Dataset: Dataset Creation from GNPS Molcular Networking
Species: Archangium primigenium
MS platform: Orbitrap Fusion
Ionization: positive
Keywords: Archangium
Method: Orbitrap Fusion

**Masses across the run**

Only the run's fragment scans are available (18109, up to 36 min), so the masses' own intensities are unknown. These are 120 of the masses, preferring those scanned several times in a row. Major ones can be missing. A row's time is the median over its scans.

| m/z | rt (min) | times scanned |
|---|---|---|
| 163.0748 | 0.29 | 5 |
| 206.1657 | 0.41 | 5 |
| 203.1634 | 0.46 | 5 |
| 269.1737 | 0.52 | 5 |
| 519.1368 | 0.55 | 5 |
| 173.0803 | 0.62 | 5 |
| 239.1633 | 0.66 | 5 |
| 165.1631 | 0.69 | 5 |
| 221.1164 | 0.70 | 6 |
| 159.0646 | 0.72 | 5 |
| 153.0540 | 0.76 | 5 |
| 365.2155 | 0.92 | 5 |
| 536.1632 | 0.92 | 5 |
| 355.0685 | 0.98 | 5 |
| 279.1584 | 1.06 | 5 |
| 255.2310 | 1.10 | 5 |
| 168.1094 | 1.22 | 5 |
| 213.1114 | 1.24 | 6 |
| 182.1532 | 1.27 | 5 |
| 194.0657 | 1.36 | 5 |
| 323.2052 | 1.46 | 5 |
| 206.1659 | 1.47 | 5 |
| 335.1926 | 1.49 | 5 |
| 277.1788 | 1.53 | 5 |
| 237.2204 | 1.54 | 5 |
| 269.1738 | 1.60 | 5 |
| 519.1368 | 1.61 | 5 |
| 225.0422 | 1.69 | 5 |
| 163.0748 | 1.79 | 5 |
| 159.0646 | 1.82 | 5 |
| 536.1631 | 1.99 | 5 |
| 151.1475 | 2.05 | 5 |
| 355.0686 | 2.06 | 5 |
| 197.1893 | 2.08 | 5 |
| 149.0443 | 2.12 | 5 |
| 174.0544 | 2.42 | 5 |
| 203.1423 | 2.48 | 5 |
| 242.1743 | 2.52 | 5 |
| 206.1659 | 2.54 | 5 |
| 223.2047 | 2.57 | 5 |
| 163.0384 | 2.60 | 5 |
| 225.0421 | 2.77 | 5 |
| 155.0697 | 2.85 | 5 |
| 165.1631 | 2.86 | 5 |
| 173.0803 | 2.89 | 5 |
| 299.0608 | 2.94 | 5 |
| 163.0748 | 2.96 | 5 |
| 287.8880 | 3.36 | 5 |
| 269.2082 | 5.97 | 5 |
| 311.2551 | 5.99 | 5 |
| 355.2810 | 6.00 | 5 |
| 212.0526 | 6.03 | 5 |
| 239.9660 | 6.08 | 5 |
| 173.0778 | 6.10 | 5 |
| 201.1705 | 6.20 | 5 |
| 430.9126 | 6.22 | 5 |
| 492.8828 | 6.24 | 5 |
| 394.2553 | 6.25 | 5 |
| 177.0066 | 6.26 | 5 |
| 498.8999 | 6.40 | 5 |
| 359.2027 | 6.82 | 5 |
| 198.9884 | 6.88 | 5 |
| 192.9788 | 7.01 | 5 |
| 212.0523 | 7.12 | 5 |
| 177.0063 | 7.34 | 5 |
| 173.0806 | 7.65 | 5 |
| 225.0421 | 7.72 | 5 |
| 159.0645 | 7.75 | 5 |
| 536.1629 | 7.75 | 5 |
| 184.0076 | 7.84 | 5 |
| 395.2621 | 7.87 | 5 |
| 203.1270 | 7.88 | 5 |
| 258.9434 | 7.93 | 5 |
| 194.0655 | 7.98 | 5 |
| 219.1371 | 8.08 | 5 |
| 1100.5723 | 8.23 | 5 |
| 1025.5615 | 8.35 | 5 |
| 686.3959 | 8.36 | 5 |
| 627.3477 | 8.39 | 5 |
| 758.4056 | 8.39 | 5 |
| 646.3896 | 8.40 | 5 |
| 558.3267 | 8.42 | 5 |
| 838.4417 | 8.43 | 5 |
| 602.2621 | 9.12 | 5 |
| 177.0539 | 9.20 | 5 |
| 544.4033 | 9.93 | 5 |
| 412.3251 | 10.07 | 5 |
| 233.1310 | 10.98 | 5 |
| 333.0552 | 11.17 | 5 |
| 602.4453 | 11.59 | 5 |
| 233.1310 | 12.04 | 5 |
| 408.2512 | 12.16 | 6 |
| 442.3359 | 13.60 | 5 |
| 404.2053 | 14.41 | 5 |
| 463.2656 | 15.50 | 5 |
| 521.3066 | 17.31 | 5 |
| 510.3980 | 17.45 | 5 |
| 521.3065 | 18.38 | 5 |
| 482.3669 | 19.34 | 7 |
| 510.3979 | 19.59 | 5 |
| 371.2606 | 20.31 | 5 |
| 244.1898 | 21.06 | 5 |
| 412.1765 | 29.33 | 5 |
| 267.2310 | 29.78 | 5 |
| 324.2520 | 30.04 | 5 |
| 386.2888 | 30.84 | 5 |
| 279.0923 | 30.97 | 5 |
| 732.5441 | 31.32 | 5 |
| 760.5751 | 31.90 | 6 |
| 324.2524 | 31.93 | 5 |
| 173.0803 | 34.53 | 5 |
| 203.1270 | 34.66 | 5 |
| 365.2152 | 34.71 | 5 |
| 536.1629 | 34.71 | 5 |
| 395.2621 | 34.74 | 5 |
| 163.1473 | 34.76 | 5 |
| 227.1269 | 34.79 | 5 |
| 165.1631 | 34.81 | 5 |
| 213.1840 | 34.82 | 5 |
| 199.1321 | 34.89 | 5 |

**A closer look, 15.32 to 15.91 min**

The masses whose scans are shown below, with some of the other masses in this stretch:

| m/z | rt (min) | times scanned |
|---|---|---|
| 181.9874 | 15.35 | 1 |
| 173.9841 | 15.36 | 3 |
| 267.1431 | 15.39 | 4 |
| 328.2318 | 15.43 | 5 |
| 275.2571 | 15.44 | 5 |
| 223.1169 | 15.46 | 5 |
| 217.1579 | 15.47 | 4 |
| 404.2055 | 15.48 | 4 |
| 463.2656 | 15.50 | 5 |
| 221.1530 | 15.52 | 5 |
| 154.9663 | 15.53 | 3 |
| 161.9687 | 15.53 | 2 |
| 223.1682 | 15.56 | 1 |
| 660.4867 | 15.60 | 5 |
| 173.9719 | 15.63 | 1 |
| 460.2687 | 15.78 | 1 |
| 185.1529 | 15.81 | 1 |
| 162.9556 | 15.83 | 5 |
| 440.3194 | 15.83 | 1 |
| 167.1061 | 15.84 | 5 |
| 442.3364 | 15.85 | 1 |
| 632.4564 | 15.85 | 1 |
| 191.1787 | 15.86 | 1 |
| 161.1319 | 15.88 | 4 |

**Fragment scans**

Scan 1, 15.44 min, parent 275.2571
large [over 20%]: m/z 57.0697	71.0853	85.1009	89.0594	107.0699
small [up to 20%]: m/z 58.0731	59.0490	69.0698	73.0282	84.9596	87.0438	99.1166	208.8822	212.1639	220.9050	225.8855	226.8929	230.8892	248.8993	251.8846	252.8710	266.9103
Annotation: Likely 2-(2-dodecoxyethoxy)ethanol, CCCCCCCCCCCCOCCOCCO or a close isomer (C16H34O3, [M+H]+). Estimated probability 0.77. Likely class: Organooxygen compounds.
Fragment ions: 107.0699 C4H11O3+ | 85.1009 C6H13+ | 73.0282 C3H5O2+ | 71.0853 C5H11+ | 59.0490 C3H7O+ | 57.0697 C4H9+

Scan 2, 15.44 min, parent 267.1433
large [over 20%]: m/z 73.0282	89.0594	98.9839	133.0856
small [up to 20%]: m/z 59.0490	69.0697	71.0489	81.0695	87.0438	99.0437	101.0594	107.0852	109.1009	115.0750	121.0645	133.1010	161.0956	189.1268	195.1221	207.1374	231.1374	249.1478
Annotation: Likely formula C11H22O7 ([M+H]+, ion C11H23O7+). Estimated probability 0.80.
Fragment ions: 195.1221 C8H19O5+ (loss of C3H4O2) | 121.0645 C8H9O+ | 115.0750 C6H11O2+ | 109.1009 C8H13+ | 107.0852 C8H11+ | 101.0594 C5H9O2+ | 99.0437 C5H7O2+ | 89.0594 C4H9O2+ | 87.0438 C4H7O2+ | 81.0695 C6H9+ | 73.0282 C3H5O2+ | 71.0489 C4H7O+ | 69.0697 C5H9+ | 59.0490 C3H7O+

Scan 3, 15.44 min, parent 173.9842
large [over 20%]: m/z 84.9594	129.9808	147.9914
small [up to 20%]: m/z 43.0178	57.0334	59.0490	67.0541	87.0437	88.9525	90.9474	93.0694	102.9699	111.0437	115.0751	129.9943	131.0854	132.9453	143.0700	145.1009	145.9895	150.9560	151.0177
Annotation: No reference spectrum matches. Formula: undetermined. Neutral losses: CO2 to 129.9943. Fragments with one fitting formula: 43.0178 C2H3O+.

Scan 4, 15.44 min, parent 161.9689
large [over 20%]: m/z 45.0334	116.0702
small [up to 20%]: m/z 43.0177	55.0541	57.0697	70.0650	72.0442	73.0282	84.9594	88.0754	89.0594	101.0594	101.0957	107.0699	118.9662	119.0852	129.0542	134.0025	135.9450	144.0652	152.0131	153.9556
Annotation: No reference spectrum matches. Formula: undetermined.

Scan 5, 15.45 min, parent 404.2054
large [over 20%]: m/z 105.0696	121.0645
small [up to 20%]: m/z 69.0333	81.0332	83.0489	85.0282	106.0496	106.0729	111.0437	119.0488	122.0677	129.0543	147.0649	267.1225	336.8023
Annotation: Likely formula C22H26O6 ([M+NH4]+, ion C22H30NO6+). Estimated probability 0.98.
Fragment ions: 147.0649 C6H11O4+ | 129.0543 C6H9O3+ | 121.0645 C8H9O+ | 111.0437 C6H7O2+ | 105.0696 C8H9+ | 69.0333 C4H5O+
Structure candidates for C22H26O6 [M+NH4]+, most likely first: Cc1ccc(C2OC3COC(c4ccc(C)cc4)OC3C(C(O)CO)O2)cc1, p=0.29 | Cc1ccc(C2OCC(C(O)C(O)C3COC(c4ccc(C)cc4)O3)O2)cc1, p=0.09 | Cc1ccccc1C1OC2COC(c3ccccc3C)OC2C(C(O)CO)O1, p=0.04 | Cc1ccc(C2OCC(C3OC(c4ccc(C)cc4)OC3C(O)CO)O2)cc1, p=0.03 | none of these, p=0.55

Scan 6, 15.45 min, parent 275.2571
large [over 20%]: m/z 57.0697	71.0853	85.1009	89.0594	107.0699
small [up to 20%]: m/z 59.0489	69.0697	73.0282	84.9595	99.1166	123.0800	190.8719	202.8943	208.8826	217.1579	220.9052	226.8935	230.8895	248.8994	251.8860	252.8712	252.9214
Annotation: Likely 2-(2-dodecoxyethoxy)ethanol, CCCCCCCCCCCCOCCOCCO or a close isomer (C16H34O3, [M+H]+). Estimated probability 0.76. Likely class: Organooxygen compounds.
Fragment ions: 107.0699 C4H11O3+ | 99.1166 C7H15+ | 85.1009 C6H13+ | 73.0282 C3H5O2+ | 71.0853 C5H11+ | 59.0489 C3H7O+ | 57.0697 C4H9+

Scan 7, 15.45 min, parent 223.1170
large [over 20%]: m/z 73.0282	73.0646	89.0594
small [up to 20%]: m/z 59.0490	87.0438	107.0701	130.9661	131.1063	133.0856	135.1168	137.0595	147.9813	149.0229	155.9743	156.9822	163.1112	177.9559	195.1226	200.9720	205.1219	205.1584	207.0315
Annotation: [M+H]+ of C9H18O6; best candidate, uncertain: 2-[2-[2-(2-hydroxyethoxy)ethoxy]ethoxy]ethyl formate, O=COCCOCCOCCOCCO. Estimated probability 0.50.
Fragment ions: 195.1226 C8H19O5+ (loss of CO) | 137.0595 C8H9O2+ | 131.1063 C7H15O2+ (loss of C2H4O4) | 107.0701 C4H11O3+ | 89.0594 C4H9O2+ | 87.0438 C4H7O2+ | 73.0646 C4H9O+ | 73.0282 C3H5O2+ | 59.0490 C3H7O+
Structure candidates for C9H18O6 [M+H]+, most likely first: 2-[2-[2-(2-hydroxyethoxy)ethoxy]ethoxy]ethyl formate, O=COCCOCCOCCOCCO, p=0.50 | none of these, p=0.50

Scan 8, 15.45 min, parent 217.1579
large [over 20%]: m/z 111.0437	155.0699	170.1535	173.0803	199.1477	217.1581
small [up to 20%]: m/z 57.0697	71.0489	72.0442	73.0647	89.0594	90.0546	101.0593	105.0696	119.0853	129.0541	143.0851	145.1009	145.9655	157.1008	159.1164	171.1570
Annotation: Ion formula probably C15H21O+. Much of the strong signal is not assigned to this ion.

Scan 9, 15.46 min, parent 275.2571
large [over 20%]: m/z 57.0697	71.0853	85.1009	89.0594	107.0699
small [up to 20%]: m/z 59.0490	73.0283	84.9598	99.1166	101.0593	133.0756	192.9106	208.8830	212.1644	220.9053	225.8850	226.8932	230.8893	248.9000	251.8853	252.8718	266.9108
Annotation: Likely 2-(2-dodecoxyethoxy)ethanol, CCCCCCCCCCCCOCCOCCO or a close isomer (C16H34O3, [M+H]+). Estimated probability 0.77. Likely class: Organooxygen compounds.
Fragment ions: 107.0699 C4H11O3+ | 85.1009 C6H13+ | 73.0283 C3H5O2+ | 71.0853 C5H11+ | 59.0490 C3H7O+ | 57.0697 C4H9+

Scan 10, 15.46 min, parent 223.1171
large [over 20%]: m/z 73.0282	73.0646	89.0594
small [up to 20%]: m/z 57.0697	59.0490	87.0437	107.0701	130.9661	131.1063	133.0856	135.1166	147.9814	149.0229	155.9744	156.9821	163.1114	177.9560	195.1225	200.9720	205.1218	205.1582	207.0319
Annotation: [M+H]+ of C9H18O6; best candidate, uncertain: 2-[2-[2-(2-hydroxyethoxy)ethoxy]ethoxy]ethyl formate, O=COCCOCCOCCOCCO. Estimated probability 0.50.
Fragment ions: 195.1225 C8H19O5+ (loss of CO) | 131.1063 C7H15O2+ (loss of C2H4O4) | 107.0701 C4H11O3+ | 89.0594 C4H9O2+ | 87.0437 C4H7O2+ | 73.0646 C4H9O+ | 73.0282 C3H5O2+ | 59.0490 C3H7O+ | 57.0697 C4H9+
Structure candidates for C9H18O6 [M+H]+, most likely first: 2-[2-[2-(2-hydroxyethoxy)ethoxy]ethoxy]ethyl formate, O=COCCOCCOCCOCCO, p=0.50 | none of these, p=0.50

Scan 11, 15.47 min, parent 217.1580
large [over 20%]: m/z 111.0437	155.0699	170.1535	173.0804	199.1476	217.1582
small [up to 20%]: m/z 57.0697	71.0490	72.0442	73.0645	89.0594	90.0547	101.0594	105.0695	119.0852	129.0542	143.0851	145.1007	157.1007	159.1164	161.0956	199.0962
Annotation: Ion formula probably C15H21O+. Much of the strong signal is not assigned to this ion.

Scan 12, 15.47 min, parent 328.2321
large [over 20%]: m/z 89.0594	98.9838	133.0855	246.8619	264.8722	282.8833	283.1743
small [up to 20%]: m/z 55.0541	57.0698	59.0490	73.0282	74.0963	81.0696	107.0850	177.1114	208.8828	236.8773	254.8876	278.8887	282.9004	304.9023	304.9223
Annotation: Ion formula probably C14H34NO7+. Much of the strong signal is not assigned to this ion.

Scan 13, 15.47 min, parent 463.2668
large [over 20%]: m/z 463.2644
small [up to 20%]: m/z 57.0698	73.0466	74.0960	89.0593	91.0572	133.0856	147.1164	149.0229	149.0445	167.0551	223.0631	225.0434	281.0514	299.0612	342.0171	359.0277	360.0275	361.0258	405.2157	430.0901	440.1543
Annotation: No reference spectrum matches. Formula: undetermined. Fragments with one fitting formula: 147.1164 C11H15+, 89.0593 C4H9O2+, 74.0960 C4H12N+, 57.0698 C4H9+.

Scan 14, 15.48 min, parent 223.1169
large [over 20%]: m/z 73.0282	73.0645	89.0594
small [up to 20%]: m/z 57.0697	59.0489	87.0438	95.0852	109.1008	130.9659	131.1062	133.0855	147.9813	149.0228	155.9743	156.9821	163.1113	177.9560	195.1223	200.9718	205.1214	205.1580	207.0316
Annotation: [M+H]+ of C9H18O6; best candidate, uncertain: 2-[2-[2-(2-hydroxyethoxy)ethoxy]ethoxy]ethyl formate, O=COCCOCCOCCOCCO. Estimated probability 0.50.
Fragment ions: 195.1223 C8H19O5+ (loss of CO) | 131.1062 C7H15O2+ (loss of C2H4O4) | 89.0594 C4H9O2+ | 87.0438 C4H7O2+ | 73.0645 C4H9O+ | 73.0282 C3H5O2+ | 59.0489 C3H7O+ | 57.0697 C4H9+
Structure candidates for C9H18O6 [M+H]+, most likely first: 2-[2-[2-(2-hydroxyethoxy)ethoxy]ethoxy]ethyl formate, O=COCCOCCOCCOCCO, p=0.50 | none of these, p=0.50

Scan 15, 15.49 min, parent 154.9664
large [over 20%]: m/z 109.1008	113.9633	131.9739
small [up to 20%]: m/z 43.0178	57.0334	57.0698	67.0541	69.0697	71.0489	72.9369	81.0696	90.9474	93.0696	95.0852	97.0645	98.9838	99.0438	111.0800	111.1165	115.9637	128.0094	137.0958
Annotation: Probably not a sample metabolite as such: iron adduct ion, FeC4H5NO2+. Estimated probability 0.97.

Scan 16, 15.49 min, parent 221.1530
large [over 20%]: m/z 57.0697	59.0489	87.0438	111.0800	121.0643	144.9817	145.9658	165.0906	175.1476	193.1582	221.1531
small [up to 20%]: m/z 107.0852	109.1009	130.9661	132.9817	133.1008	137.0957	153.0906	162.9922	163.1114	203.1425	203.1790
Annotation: Likely formula C14H20O2 ([M+H]+, ion C14H21O2+). Estimated probability 0.90.
Fragment ions: 221.1531 C14H21O2+ (precursor) | 203.1425 C14H19O+ (loss of H2O) | 193.1582 C13H21O+ (loss of CO) | 175.1476 C13H19+ (loss of CH2O2) | 165.0906 C10H13O2+ (loss of C4H8) | 163.1114 C11H15O+ (loss of C3H6O) | 153.0906 C9H13O2+ (loss of C5H8) | 137.0957 C9H13O+ (loss of C5H8O) | 121.0643 C8H9O+ | 111.0800 C7H11O+ | 109.1009 C8H13+ | 107.0852 C8H11+ | 87.0438 C4H7O2+ | 59.0489 C3H7O+ | 57.0697 C4H9+

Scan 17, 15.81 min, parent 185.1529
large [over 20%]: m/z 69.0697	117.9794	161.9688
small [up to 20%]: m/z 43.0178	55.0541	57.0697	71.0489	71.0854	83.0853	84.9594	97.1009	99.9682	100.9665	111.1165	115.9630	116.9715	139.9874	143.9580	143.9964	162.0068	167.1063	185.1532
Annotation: Likely formula C11H20O2 ([M+H]+, ion C11H21O2+). Much of the strong signal is not assigned to this ion.

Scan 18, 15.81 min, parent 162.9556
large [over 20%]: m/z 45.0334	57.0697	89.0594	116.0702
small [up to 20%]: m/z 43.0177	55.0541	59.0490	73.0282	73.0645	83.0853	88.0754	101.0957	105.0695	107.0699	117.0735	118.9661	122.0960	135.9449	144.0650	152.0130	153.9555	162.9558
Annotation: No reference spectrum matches. Formula: undetermined.

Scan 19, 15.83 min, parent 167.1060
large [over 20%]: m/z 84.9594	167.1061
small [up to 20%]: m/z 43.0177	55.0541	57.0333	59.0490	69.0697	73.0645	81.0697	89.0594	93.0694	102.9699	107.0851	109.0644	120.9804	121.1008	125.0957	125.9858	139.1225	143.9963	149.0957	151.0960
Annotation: Ion formula probably C10H15O2+. Much of the strong signal is not assigned to this ion.

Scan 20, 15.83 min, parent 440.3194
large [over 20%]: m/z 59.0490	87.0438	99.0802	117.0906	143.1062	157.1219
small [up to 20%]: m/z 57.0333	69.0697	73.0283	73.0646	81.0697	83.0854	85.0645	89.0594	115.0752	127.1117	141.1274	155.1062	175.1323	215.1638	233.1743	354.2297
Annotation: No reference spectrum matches. Formula candidates: C21H46NO8+, score 0.28. Fragments with one fitting formula: 157.1219 C9H17O2+, 155.1062 C9H15O2+, 143.1062 C8H15O2+, 127.1117 C8H15O+, 117.0906 C6H13O2+, 115.0752 C6H11O2+, 99.0802 C6H11O+, 89.0594 C4H9O2+, 87.0438 C4H7O2+, 85.0645 C5H9O+, 83.0854 C6H11+, 81.0697 C6H9+, 73.0646 C4H9O+, 73.0283 C3H5O2+, 69.0697 C5H9+, 59.0490 C3H7O+, 57.0333 C3H5O+.

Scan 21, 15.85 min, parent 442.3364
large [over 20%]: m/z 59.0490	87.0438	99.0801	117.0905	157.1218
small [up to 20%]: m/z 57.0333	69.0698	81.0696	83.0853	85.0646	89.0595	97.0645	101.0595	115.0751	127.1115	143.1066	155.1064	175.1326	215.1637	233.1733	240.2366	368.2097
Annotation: Likely PPG (7), CC(O)COC(C)COC(C)COC(C)COC(C)COC(C)COC(C)CO or a close isomer (C21H44O8, [M+NH4]+). Estimated probability 0.77. Likely class: Organooxygen compounds.
Fragment ions: 233.1733 C12H25O4+ | 215.1637 C12H23O3+ | 175.1326 C9H19O3+ | 157.1218 C9H17O2+ | 155.1064 C9H15O2+ | 143.1066 C8H15O2+ | 127.1115 C8H15O+ | 117.0905 C6H13O2+ | 115.0751 C6H11O2+ | 101.0595 C5H9O2+ | 99.0801 C6H11O+ | 97.0645 C6H9O+ | 89.0595 C4H9O2+ | 87.0438 C4H7O2+ | 85.0646 C5H9O+ | 83.0853 C6H11+ | 81.0696 C6H9+ | 69.0698 C5H9+ | 59.0490 C3H7O+ | 57.0333 C3H5O+

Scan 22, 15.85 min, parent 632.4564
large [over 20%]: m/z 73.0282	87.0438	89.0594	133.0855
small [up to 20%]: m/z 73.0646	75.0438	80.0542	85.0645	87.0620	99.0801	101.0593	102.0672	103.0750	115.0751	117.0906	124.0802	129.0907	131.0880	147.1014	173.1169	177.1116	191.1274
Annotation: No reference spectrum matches. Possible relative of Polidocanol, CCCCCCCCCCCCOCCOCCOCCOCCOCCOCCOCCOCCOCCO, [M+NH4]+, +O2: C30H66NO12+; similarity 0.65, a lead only. Formula: undetermined. Fragments with one fitting formula: 173.1169 C9H17O3+, 147.1014 C7H15O3+, 129.0907 C7H13O2+, 117.0906 C6H13O2+, 115.0751 C6H11O2+, 103.0750 C5H11O2+, 101.0593 C5H9O2+, 99.0801 C6H11O+, 89.0594 C4H9O2+, 87.0438 C4H7O2+, 85.0645 C5H9O+, 75.0438 C3H7O2+, 73.0646 C4H9O+, 73.0282 C3H5O2+. Possible markers: 89.0594 (polyethylene glycol unit).

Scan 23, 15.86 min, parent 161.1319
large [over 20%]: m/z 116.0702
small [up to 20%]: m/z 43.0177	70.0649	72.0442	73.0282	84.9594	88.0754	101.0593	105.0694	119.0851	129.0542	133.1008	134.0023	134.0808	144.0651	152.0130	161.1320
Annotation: The ion is C12H17+. Another ion of the same compound would help confirm this. Much of the strong signal is not assigned to this ion.

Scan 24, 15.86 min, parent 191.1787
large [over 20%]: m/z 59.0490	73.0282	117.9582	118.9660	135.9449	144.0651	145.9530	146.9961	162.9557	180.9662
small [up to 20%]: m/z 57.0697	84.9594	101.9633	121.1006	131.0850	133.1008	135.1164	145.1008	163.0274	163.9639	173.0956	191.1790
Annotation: Ion formula probably C14H23+. The call may need more than this one scan. Much of the strong signal is not assigned to this ion.

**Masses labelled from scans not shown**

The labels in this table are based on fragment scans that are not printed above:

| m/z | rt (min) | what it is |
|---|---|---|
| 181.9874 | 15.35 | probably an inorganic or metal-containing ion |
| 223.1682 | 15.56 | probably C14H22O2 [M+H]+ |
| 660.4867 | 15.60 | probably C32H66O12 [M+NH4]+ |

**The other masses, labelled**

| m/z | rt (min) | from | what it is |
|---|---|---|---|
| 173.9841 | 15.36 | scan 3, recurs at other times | unassigned (perhaps background, or a peak's tail) |
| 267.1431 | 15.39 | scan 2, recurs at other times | probably C11H22O7 [M+H]+ (perhaps background, or a peak's tail) |
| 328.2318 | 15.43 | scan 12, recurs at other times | tentatively C14H34NO7+ (the spectrum may be mixed) (perhaps background, or a peak's tail) |
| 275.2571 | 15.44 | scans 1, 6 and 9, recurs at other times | likely 2-(2-dodecoxyethoxy)ethanol or an isomer, C16H34O3 [M+H]+, usually a lab contaminant (perhaps background, or a peak's tail) |
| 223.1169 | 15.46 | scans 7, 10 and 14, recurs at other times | tentatively 2-[2-[2-(2-hydroxyethoxy)ethoxy]ethoxy]ethyl formate, C9H18O6 [M+H]+, usually a lab contaminant (perhaps background, or a peak's tail) |
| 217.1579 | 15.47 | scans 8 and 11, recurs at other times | tentatively C15H21O+ (the spectrum may be mixed) (perhaps background, or a peak's tail) |
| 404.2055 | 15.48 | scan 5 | probably C22H26O6 [M+NH4]+ |
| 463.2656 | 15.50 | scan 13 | unassigned |
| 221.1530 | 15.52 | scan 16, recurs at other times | probably C14H20O2 [M+H]+ (perhaps background, or a peak's tail) |
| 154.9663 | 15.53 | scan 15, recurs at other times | probably an iron adduct ion (perhaps background, or a peak's tail) |
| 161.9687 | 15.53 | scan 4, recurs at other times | unassigned (perhaps background, or a peak's tail) |
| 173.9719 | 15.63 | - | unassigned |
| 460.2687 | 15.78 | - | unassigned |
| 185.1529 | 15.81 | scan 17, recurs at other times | probably C11H20O2 [M+H]+ (the spectrum may be mixed) (perhaps background, or a peak's tail) |
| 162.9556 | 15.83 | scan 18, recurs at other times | unassigned (perhaps background, or a peak's tail) |
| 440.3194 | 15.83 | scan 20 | unassigned |
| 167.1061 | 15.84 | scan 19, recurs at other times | tentatively C10H15O2+ (the spectrum may be mixed) (perhaps background, or a peak's tail) |
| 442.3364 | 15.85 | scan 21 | likely PPG (7) or an isomer, C21H44O8 [M+NH4]+, usually a lab contaminant |
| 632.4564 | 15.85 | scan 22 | unassigned |
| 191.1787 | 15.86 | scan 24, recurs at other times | tentatively C14H23+ (the spectrum may be mixed) (perhaps background, or a peak's tail) |
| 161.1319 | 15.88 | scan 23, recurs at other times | probably C12H17+ (the spectrum may be mixed) (perhaps background, or a peak's tail) |